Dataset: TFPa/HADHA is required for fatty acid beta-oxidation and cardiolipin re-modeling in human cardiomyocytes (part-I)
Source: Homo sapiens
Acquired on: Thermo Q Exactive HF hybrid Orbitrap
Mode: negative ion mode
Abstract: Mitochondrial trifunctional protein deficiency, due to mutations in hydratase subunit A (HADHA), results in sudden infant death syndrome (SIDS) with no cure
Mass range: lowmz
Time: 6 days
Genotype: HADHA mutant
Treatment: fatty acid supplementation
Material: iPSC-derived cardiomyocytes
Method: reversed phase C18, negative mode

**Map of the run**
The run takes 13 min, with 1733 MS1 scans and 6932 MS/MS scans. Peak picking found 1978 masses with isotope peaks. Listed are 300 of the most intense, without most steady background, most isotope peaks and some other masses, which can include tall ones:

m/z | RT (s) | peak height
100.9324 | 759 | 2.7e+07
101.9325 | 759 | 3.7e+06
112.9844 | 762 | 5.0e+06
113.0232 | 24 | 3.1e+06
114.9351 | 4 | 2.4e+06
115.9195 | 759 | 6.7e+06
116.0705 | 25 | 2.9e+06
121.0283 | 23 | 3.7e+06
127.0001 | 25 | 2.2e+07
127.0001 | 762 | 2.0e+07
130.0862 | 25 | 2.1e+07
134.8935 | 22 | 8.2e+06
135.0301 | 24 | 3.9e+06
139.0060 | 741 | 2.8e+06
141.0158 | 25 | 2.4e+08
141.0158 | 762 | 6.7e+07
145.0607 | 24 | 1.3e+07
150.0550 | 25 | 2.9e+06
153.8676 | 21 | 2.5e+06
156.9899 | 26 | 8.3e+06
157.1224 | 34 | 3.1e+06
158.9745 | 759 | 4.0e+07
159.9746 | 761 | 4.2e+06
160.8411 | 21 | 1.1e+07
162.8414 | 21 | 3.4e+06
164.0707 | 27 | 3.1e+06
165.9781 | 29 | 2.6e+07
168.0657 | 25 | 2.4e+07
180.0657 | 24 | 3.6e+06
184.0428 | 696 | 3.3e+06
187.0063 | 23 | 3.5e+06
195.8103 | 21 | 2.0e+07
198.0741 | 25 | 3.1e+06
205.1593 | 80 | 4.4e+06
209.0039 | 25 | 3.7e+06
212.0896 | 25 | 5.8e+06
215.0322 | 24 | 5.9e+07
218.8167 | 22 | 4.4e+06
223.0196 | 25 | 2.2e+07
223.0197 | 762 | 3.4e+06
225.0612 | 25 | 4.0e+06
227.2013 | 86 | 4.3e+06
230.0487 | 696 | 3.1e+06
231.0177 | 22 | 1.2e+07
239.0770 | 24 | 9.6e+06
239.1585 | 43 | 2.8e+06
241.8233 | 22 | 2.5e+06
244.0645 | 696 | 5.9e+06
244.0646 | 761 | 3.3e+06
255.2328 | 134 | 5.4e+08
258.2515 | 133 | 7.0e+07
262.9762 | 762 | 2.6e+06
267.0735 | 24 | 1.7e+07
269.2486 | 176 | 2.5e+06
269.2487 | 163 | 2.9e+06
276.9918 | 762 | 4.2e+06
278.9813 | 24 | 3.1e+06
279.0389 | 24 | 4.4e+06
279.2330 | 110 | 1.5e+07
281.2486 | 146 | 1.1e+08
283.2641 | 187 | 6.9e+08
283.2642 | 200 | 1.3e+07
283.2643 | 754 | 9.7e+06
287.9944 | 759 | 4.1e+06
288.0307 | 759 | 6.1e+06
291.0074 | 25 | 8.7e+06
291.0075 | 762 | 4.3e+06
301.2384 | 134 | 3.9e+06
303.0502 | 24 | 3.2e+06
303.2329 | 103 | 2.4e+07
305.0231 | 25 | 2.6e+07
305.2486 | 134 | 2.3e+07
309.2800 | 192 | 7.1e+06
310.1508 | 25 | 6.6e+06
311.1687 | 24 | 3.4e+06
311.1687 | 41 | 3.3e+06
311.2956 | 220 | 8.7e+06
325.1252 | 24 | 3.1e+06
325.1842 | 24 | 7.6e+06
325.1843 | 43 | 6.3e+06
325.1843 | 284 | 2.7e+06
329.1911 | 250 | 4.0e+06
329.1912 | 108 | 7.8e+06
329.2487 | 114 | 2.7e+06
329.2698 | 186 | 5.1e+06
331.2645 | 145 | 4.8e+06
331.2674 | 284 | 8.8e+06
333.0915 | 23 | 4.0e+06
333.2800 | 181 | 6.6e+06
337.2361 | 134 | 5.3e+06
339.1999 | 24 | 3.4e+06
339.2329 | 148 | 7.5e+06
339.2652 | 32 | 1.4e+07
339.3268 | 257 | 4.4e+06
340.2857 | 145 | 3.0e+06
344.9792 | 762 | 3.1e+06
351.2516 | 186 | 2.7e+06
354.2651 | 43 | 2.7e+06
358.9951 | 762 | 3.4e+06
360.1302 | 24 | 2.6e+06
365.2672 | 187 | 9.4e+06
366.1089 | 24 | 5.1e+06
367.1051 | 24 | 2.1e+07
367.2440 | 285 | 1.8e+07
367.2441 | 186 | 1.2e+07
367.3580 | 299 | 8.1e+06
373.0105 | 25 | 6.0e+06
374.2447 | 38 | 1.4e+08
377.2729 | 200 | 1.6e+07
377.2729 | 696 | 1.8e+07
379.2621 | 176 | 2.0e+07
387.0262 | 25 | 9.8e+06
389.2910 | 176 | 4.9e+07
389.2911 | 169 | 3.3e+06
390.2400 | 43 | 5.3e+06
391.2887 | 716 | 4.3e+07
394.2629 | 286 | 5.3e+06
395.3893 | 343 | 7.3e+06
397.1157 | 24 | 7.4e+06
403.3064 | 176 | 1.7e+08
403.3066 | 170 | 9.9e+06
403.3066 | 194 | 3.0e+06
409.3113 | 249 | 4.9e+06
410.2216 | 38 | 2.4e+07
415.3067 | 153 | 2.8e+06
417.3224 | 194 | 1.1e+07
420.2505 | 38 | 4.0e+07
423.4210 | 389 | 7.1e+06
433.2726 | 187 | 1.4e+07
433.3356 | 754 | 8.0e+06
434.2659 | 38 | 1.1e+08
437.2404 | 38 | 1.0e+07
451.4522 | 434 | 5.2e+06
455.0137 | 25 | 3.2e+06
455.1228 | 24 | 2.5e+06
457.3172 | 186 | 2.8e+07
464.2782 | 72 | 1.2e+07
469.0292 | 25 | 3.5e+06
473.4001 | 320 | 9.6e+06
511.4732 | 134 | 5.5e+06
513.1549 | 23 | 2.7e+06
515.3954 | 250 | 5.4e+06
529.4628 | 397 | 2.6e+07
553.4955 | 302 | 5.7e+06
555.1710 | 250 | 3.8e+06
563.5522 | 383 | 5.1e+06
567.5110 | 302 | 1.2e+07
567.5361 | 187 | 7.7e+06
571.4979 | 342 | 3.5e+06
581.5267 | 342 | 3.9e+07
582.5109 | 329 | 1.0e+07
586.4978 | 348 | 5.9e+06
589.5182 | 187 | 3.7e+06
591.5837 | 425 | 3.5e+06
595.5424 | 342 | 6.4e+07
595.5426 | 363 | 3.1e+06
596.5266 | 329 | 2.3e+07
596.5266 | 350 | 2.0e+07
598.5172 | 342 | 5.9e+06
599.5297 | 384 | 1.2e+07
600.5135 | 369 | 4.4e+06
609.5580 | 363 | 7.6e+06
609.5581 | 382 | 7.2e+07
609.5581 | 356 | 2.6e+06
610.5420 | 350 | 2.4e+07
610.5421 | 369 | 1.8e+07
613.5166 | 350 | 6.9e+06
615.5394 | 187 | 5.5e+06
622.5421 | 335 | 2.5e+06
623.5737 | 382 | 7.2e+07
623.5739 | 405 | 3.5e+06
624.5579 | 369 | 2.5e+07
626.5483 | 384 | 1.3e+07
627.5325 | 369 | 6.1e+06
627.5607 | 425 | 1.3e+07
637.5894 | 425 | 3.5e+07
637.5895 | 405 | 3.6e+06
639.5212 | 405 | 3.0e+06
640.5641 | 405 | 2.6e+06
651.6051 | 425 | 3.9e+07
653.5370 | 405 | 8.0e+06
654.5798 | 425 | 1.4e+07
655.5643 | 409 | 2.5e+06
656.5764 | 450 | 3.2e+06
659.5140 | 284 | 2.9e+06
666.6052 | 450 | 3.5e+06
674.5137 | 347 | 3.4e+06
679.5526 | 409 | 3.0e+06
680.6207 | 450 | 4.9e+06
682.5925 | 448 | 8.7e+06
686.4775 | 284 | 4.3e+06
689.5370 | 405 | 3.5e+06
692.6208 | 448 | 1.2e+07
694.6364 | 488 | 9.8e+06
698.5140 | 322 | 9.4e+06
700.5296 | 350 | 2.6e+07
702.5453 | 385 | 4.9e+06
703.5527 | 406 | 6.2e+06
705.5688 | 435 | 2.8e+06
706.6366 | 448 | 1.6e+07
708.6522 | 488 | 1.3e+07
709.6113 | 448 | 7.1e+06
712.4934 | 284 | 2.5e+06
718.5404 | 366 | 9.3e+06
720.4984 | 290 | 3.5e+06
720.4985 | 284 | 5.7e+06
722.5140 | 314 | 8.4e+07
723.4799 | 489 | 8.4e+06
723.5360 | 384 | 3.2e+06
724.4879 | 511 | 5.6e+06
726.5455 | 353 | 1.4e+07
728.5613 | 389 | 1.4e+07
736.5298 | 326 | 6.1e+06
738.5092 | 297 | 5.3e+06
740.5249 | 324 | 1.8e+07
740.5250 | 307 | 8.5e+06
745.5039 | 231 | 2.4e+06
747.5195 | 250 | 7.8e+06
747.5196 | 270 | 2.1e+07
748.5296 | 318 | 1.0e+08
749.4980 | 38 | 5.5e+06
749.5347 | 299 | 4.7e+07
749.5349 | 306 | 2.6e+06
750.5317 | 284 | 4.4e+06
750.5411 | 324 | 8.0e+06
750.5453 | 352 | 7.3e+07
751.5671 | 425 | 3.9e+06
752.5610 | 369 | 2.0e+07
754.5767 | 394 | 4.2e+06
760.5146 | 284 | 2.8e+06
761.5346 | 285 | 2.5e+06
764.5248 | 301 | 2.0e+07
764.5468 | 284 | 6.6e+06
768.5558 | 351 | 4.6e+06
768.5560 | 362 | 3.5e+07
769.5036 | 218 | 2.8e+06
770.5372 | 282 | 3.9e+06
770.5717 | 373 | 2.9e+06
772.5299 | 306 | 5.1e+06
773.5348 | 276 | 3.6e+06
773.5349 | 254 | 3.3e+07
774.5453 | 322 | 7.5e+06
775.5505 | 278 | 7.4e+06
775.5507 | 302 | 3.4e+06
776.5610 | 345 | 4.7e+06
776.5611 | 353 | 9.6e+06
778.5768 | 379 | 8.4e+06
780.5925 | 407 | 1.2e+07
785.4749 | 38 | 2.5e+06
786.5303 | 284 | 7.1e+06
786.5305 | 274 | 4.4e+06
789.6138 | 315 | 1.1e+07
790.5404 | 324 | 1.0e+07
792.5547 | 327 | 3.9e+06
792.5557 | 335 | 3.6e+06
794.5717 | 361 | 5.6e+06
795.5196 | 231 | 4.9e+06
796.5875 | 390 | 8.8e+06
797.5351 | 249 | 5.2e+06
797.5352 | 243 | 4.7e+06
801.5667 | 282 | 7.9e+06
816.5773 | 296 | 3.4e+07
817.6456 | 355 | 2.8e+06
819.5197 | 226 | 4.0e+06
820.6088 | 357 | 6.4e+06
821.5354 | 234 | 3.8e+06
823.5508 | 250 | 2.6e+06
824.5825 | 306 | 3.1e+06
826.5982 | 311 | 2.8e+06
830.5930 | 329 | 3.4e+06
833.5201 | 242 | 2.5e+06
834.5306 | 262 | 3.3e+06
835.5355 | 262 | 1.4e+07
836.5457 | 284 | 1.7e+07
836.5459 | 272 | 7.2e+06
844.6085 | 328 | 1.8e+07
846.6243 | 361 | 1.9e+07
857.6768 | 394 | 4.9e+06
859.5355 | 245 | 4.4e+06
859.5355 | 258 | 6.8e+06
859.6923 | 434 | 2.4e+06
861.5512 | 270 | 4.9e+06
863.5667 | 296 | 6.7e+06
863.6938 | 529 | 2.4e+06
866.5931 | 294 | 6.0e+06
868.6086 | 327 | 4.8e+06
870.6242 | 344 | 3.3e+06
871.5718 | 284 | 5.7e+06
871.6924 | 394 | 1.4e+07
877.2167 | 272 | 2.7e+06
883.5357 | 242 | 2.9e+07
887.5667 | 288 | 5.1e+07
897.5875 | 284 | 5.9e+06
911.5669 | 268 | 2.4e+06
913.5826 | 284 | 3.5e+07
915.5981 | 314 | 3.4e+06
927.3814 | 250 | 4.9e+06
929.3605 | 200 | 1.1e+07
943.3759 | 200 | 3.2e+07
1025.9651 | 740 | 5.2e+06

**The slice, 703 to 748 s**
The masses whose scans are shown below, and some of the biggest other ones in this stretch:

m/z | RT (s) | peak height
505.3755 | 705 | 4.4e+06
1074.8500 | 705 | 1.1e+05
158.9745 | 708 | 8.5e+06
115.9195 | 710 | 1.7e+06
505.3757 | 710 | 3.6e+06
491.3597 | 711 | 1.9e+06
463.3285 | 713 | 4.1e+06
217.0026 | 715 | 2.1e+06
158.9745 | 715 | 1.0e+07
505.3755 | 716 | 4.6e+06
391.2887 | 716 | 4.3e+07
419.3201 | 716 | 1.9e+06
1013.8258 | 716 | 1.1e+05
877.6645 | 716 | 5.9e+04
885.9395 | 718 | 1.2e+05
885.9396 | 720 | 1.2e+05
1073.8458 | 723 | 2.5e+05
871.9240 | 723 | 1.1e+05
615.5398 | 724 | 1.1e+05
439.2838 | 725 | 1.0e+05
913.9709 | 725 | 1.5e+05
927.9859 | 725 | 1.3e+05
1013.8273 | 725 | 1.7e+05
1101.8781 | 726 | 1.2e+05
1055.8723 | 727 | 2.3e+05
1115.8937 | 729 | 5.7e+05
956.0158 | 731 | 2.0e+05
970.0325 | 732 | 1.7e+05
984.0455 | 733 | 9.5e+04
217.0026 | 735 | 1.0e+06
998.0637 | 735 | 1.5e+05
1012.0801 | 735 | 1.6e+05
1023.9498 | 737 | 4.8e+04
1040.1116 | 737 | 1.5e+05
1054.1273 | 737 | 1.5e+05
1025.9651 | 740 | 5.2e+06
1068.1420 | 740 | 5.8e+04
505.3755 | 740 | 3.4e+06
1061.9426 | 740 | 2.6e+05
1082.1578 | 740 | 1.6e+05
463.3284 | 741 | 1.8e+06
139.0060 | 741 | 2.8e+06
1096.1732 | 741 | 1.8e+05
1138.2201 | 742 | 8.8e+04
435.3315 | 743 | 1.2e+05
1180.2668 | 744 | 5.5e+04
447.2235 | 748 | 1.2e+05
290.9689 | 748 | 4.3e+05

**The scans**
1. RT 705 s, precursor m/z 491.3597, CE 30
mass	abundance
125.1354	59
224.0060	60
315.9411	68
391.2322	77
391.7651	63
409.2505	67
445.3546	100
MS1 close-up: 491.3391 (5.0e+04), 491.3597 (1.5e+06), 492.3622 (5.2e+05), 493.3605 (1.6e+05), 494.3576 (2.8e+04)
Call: Tentative composition C26H51O8-. Much of the strong signal is not assigned to this ion.

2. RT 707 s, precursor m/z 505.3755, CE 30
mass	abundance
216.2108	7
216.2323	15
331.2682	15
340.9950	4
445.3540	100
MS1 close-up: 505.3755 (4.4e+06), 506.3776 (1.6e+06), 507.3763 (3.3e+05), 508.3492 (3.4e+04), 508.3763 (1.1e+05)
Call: Tentative composition C27H53O8-. This scan alone may not settle the call. Confidence 0.90.
Fragment ions:
m/z 445.3540 C25H49O6- loss of C2H4O2

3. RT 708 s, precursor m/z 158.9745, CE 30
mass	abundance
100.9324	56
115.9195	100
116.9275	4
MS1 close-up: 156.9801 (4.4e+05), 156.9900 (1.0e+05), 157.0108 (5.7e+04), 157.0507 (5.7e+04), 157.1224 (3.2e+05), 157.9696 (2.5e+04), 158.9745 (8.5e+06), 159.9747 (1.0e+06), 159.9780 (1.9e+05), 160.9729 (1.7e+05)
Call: Likely inorganic or metal-containing ion. Confidence 0.80.

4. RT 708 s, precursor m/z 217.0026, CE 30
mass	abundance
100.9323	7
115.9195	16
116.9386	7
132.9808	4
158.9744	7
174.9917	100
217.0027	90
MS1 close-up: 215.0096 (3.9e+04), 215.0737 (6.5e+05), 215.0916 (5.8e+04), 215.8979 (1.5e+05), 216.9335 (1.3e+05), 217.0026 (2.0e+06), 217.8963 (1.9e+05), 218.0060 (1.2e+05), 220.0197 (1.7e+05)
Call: Likely inorganic or metal-containing ion. Confidence 0.80.

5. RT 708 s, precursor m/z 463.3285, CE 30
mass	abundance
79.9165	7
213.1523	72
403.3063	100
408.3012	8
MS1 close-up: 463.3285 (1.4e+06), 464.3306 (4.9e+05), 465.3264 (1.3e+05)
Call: Tentative composition C24H47O8-. Confidence 0.64.
Ranked candidates for C22H44O6 [M+CH3COO]-:
2-hexadecoxy-6-(hydroxymethyl)oxane-3,4,5-triol, CCCCCCCCCCCCCCCCOC1OC(CO)C(O)C(O)C1O: 0.20
none of these: 0.80
Fragment ions:
m/z 403.3063 C22H43O6- loss of C2H4O2

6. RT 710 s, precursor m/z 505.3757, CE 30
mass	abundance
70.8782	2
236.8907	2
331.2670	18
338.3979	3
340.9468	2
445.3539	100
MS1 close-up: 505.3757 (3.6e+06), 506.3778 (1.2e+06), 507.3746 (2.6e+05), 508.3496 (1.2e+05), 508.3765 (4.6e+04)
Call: Tentative composition C27H53O8-. Confidence 0.81.
Fragment ions:
m/z 445.3539 C25H49O6- loss of C2H4O2

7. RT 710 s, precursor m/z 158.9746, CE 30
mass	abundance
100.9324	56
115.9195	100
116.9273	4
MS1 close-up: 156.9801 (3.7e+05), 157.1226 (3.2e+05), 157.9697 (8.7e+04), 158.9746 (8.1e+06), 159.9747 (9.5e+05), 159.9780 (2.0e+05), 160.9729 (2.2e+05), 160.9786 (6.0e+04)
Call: Likely inorganic or metal-containing ion. Confidence 0.80.

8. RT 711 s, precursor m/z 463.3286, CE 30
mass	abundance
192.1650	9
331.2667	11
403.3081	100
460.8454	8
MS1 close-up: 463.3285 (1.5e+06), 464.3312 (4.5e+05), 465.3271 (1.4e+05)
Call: Tentative composition C24H47O8-.

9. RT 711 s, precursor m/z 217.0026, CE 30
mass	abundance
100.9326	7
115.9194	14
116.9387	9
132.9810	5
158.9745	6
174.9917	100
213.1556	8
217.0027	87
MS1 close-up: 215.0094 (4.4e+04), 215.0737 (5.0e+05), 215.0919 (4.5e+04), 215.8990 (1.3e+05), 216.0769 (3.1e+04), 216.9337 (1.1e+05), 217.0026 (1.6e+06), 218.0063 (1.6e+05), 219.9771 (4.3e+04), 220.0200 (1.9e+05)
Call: Likely inorganic or metal-containing ion. Confidence 0.80.

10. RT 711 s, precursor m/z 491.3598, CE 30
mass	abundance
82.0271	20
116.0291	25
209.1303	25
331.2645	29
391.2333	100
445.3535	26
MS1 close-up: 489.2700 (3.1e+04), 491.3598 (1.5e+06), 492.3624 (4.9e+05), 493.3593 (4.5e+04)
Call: Tentative composition C26H51O8-. This scan alone may not settle the call. Confidence 0.88.
Fragment ions:
m/z 391.2333 C19H35O8-
m/z 445.3535 C25H49O6- loss of CH2O2

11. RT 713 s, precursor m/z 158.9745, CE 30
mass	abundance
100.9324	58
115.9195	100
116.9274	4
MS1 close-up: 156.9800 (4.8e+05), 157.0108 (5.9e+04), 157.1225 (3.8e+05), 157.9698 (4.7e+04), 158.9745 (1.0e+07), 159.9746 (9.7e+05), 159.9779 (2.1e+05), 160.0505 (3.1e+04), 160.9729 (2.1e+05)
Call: Likely inorganic or metal-containing ion. Confidence 0.80.

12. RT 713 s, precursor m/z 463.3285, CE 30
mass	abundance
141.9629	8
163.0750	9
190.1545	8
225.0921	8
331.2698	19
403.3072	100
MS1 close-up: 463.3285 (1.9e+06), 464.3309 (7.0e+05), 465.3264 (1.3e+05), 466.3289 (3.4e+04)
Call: Tentative composition C24H47O8-. Confidence 0.76.
Ranked candidates for C22H44O6 [M+CH3COO]-:
2-hexadecoxy-6-(hydroxymethyl)oxane-3,4,5-triol, CCCCCCCCCCCCCCCCOC1OC(CO)C(O)C(O)C1O: 0.16
none of these: 0.84
Fragment ions:
m/z 403.3072 C22H43O6- loss of C2H4O2

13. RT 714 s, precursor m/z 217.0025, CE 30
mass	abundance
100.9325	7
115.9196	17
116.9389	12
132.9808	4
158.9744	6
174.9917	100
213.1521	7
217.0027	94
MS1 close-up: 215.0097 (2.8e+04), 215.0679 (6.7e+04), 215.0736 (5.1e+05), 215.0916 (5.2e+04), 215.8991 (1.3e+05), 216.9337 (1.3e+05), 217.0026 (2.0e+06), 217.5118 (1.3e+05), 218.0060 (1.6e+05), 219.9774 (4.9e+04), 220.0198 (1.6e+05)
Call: Likely inorganic or metal-containing ion. Confidence 0.80.

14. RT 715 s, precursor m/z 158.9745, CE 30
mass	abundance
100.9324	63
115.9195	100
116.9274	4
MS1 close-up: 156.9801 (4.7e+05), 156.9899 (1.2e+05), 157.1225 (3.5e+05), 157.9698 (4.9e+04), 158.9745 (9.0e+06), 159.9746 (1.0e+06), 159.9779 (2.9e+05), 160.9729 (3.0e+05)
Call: Likely inorganic or metal-containing ion. Confidence 0.80.

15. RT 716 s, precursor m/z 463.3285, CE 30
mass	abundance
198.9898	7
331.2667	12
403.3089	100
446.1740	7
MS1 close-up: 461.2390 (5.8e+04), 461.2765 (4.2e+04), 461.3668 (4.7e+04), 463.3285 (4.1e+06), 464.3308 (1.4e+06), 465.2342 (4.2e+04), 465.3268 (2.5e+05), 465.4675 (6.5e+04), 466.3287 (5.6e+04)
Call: Composition C24H47O8-; not identified further. This scan alone may not settle the call.

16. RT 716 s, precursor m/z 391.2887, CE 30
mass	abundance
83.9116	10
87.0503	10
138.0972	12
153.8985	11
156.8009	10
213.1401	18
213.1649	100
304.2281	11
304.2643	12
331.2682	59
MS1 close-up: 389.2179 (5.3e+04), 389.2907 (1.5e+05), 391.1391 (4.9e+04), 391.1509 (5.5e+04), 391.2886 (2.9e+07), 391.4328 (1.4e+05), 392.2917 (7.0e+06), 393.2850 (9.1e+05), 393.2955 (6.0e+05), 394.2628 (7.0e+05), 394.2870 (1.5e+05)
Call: Formula candidates: C21H43O4S-, score 0.15. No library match.

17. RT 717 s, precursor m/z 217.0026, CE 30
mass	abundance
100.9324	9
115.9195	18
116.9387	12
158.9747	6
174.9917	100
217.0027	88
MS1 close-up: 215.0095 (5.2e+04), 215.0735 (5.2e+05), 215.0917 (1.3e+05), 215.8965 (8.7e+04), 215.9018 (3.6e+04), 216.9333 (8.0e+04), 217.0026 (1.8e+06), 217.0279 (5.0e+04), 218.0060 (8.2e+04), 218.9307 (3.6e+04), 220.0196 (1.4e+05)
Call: Likely inorganic or metal-containing ion. Confidence 0.80.

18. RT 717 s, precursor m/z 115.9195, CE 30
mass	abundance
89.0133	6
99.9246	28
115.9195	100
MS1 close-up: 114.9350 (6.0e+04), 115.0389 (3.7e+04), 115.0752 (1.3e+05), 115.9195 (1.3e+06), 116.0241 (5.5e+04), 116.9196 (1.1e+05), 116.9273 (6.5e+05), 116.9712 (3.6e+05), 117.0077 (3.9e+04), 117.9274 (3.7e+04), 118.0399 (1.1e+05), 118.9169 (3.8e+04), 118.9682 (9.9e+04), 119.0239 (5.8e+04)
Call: Likely inorganic or metal-containing ion. This scan alone may not settle the call. Confidence 0.78.

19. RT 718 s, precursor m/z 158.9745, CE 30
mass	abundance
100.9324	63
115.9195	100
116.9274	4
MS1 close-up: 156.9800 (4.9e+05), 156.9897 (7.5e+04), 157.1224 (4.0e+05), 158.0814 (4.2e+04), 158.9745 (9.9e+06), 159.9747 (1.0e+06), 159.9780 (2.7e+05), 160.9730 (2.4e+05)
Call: Likely inorganic or metal-containing ion. Confidence 0.80.

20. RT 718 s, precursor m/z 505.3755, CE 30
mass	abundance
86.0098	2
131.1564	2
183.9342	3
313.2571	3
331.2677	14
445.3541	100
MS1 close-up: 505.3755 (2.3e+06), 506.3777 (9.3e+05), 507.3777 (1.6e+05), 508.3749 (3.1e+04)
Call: Composition C27H53O8-; not identified further. This scan alone may not settle the call. Confidence 0.92.
Fragment ions:
m/z 445.3541 C25H49O6- loss of C2H4O2

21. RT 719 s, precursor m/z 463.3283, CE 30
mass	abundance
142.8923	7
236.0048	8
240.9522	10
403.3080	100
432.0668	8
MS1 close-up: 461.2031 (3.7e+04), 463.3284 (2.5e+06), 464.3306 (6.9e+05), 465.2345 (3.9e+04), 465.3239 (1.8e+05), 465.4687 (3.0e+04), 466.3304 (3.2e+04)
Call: Composition C24H47O8-; not identified further.

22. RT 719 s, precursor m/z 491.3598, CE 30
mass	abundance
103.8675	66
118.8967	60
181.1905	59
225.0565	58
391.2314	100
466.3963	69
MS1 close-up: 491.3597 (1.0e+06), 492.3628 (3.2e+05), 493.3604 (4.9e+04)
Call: Tentative composition C26H51O8-. This scan alone may not settle the call. Much of the strong signal is not assigned to this ion.

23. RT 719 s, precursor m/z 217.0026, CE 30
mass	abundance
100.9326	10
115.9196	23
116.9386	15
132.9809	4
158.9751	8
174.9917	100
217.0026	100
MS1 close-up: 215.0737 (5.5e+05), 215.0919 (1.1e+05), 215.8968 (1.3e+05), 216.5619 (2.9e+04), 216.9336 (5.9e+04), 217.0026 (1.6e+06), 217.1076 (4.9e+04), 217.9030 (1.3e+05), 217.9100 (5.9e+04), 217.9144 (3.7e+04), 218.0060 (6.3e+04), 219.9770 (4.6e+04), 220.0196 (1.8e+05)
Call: Likely inorganic or metal-containing ion. Confidence 0.80.

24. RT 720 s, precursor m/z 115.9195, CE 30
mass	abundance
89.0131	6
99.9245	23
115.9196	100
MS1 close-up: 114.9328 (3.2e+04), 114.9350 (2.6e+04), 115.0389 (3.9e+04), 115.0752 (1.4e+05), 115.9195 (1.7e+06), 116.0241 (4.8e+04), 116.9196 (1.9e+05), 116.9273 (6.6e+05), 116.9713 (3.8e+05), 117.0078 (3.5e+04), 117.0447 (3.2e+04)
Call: Likely inorganic or metal-containing ion. This scan alone may not settle the call. Confidence 0.78.

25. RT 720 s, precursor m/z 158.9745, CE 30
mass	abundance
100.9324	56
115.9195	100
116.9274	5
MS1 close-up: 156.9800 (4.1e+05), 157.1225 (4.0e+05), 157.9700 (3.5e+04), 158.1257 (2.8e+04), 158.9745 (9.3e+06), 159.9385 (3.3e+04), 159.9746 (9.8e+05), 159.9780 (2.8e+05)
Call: Likely inorganic or metal-containing ion. Confidence 0.80.

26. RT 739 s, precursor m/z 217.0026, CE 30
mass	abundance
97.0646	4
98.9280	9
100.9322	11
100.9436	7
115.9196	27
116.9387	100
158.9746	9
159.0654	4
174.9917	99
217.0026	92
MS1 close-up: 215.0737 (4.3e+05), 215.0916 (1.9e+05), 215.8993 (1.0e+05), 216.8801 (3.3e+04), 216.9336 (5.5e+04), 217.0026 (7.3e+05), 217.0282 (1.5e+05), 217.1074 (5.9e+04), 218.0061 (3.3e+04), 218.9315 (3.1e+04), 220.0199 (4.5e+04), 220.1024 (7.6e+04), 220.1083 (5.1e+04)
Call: Likely inorganic or metal-containing ion. Confidence 0.80.

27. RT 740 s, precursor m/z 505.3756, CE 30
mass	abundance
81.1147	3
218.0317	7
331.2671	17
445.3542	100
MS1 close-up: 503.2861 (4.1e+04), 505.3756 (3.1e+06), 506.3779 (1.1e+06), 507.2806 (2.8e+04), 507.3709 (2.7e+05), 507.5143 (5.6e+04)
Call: Tentative composition C27H53O8-. Confidence 0.75.
Fragment ions:
m/z 445.3542 C25H49O6- loss of C2H4O2

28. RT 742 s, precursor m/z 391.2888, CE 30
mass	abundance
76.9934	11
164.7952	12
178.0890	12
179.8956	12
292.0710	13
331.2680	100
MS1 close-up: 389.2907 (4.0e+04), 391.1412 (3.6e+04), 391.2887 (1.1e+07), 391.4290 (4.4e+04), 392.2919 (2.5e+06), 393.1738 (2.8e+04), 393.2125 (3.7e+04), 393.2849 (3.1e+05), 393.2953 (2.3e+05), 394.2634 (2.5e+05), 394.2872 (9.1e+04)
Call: Precursor loses C2H4O2 to 331.2680. Formula candidates: C21H43O4S-, score 0.15. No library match.

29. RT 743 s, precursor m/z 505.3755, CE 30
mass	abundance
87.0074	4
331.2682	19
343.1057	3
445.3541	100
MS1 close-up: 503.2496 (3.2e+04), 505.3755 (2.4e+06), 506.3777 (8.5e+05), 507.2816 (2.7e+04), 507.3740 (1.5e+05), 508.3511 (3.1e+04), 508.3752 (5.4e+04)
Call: Composition C27H53O8-; not identified further. This scan alone may not settle the call. Confidence 0.94.
Fragment ions:
m/z 445.3541 C25H49O6- loss of C2H4O2

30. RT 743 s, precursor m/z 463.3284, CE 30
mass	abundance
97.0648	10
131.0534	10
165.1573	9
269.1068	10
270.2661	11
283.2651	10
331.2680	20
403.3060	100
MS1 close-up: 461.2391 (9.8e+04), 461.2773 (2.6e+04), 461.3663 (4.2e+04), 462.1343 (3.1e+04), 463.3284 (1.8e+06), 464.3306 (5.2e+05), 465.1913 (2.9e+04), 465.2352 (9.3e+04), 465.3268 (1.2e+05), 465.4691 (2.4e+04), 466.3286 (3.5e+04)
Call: Composition C24H47O8-; not identified further. This scan alone may not settle the call. Confidence 0.91.
Fragment ions:
m/z 283.2651 C18H35O2-
m/z 403.3060 C22H43O6- loss of C2H4O2

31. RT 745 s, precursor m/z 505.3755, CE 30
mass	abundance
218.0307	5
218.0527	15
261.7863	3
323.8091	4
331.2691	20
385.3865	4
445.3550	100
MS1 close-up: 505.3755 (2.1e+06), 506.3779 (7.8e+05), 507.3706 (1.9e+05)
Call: Composition C27H53O8-; not identified further. This scan alone may not settle the call.

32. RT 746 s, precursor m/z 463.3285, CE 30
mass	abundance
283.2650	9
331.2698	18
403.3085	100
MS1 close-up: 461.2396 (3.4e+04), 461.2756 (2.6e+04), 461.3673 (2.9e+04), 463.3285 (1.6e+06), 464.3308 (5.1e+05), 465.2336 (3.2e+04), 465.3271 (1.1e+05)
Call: Composition C24H47O8-; not identified further. This scan alone may not settle the call.

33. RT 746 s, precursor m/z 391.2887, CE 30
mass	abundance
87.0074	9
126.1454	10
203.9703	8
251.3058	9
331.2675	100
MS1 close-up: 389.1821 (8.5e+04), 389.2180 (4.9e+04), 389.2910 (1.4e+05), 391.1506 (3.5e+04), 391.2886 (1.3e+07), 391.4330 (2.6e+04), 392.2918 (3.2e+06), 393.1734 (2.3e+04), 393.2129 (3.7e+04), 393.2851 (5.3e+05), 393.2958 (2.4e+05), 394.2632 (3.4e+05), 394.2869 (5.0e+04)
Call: Precursor loses C2H4O2 to 331.2675. Formula candidates: C21H43O4S-, score 0.11. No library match.

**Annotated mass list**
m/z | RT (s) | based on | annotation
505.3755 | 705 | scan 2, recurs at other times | tentatively C27H53O8- (perhaps background, or a peak's tail)
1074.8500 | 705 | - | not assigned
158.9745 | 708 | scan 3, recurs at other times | probably an inorganic or metal-containing ion (perhaps background, or a peak's tail)
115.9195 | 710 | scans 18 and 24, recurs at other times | probably an inorganic or metal-containing ion (perhaps background, or a peak's tail)
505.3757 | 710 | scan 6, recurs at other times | tentatively C27H53O8- (perhaps background, or a peak's tail)
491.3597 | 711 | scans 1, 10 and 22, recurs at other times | tentatively C26H51O8- (the spectrum may be mixed) (perhaps background, or a peak's tail)
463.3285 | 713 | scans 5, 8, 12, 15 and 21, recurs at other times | tentatively C24H47O8- (perhaps background, or a peak's tail)
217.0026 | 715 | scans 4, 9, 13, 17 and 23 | probably an inorganic or metal-containing ion
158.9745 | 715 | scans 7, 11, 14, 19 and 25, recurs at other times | probably an inorganic or metal-containing ion (perhaps background, or a peak's tail)
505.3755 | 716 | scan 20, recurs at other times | probably C27H53O8- (perhaps background, or a peak's tail)
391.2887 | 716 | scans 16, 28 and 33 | not assigned
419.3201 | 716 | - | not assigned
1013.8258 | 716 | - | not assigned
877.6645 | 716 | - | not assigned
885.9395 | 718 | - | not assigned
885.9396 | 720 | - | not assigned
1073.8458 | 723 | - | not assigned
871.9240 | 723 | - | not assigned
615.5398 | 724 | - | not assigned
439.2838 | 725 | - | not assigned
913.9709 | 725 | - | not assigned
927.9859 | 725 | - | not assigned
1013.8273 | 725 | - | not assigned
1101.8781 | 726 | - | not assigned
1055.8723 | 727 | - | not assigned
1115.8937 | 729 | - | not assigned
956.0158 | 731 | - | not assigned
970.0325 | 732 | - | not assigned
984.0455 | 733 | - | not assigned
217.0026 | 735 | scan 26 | probably an inorganic or metal-containing ion
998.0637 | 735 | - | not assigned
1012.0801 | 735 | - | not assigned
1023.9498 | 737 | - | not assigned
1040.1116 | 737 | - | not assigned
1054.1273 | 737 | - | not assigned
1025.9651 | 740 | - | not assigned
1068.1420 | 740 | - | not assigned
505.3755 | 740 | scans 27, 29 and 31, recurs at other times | tentatively C27H53O8- (perhaps background, or a peak's tail)
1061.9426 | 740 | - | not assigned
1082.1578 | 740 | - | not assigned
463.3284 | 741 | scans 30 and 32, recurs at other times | probably C24H47O8- (perhaps background, or a peak's tail)
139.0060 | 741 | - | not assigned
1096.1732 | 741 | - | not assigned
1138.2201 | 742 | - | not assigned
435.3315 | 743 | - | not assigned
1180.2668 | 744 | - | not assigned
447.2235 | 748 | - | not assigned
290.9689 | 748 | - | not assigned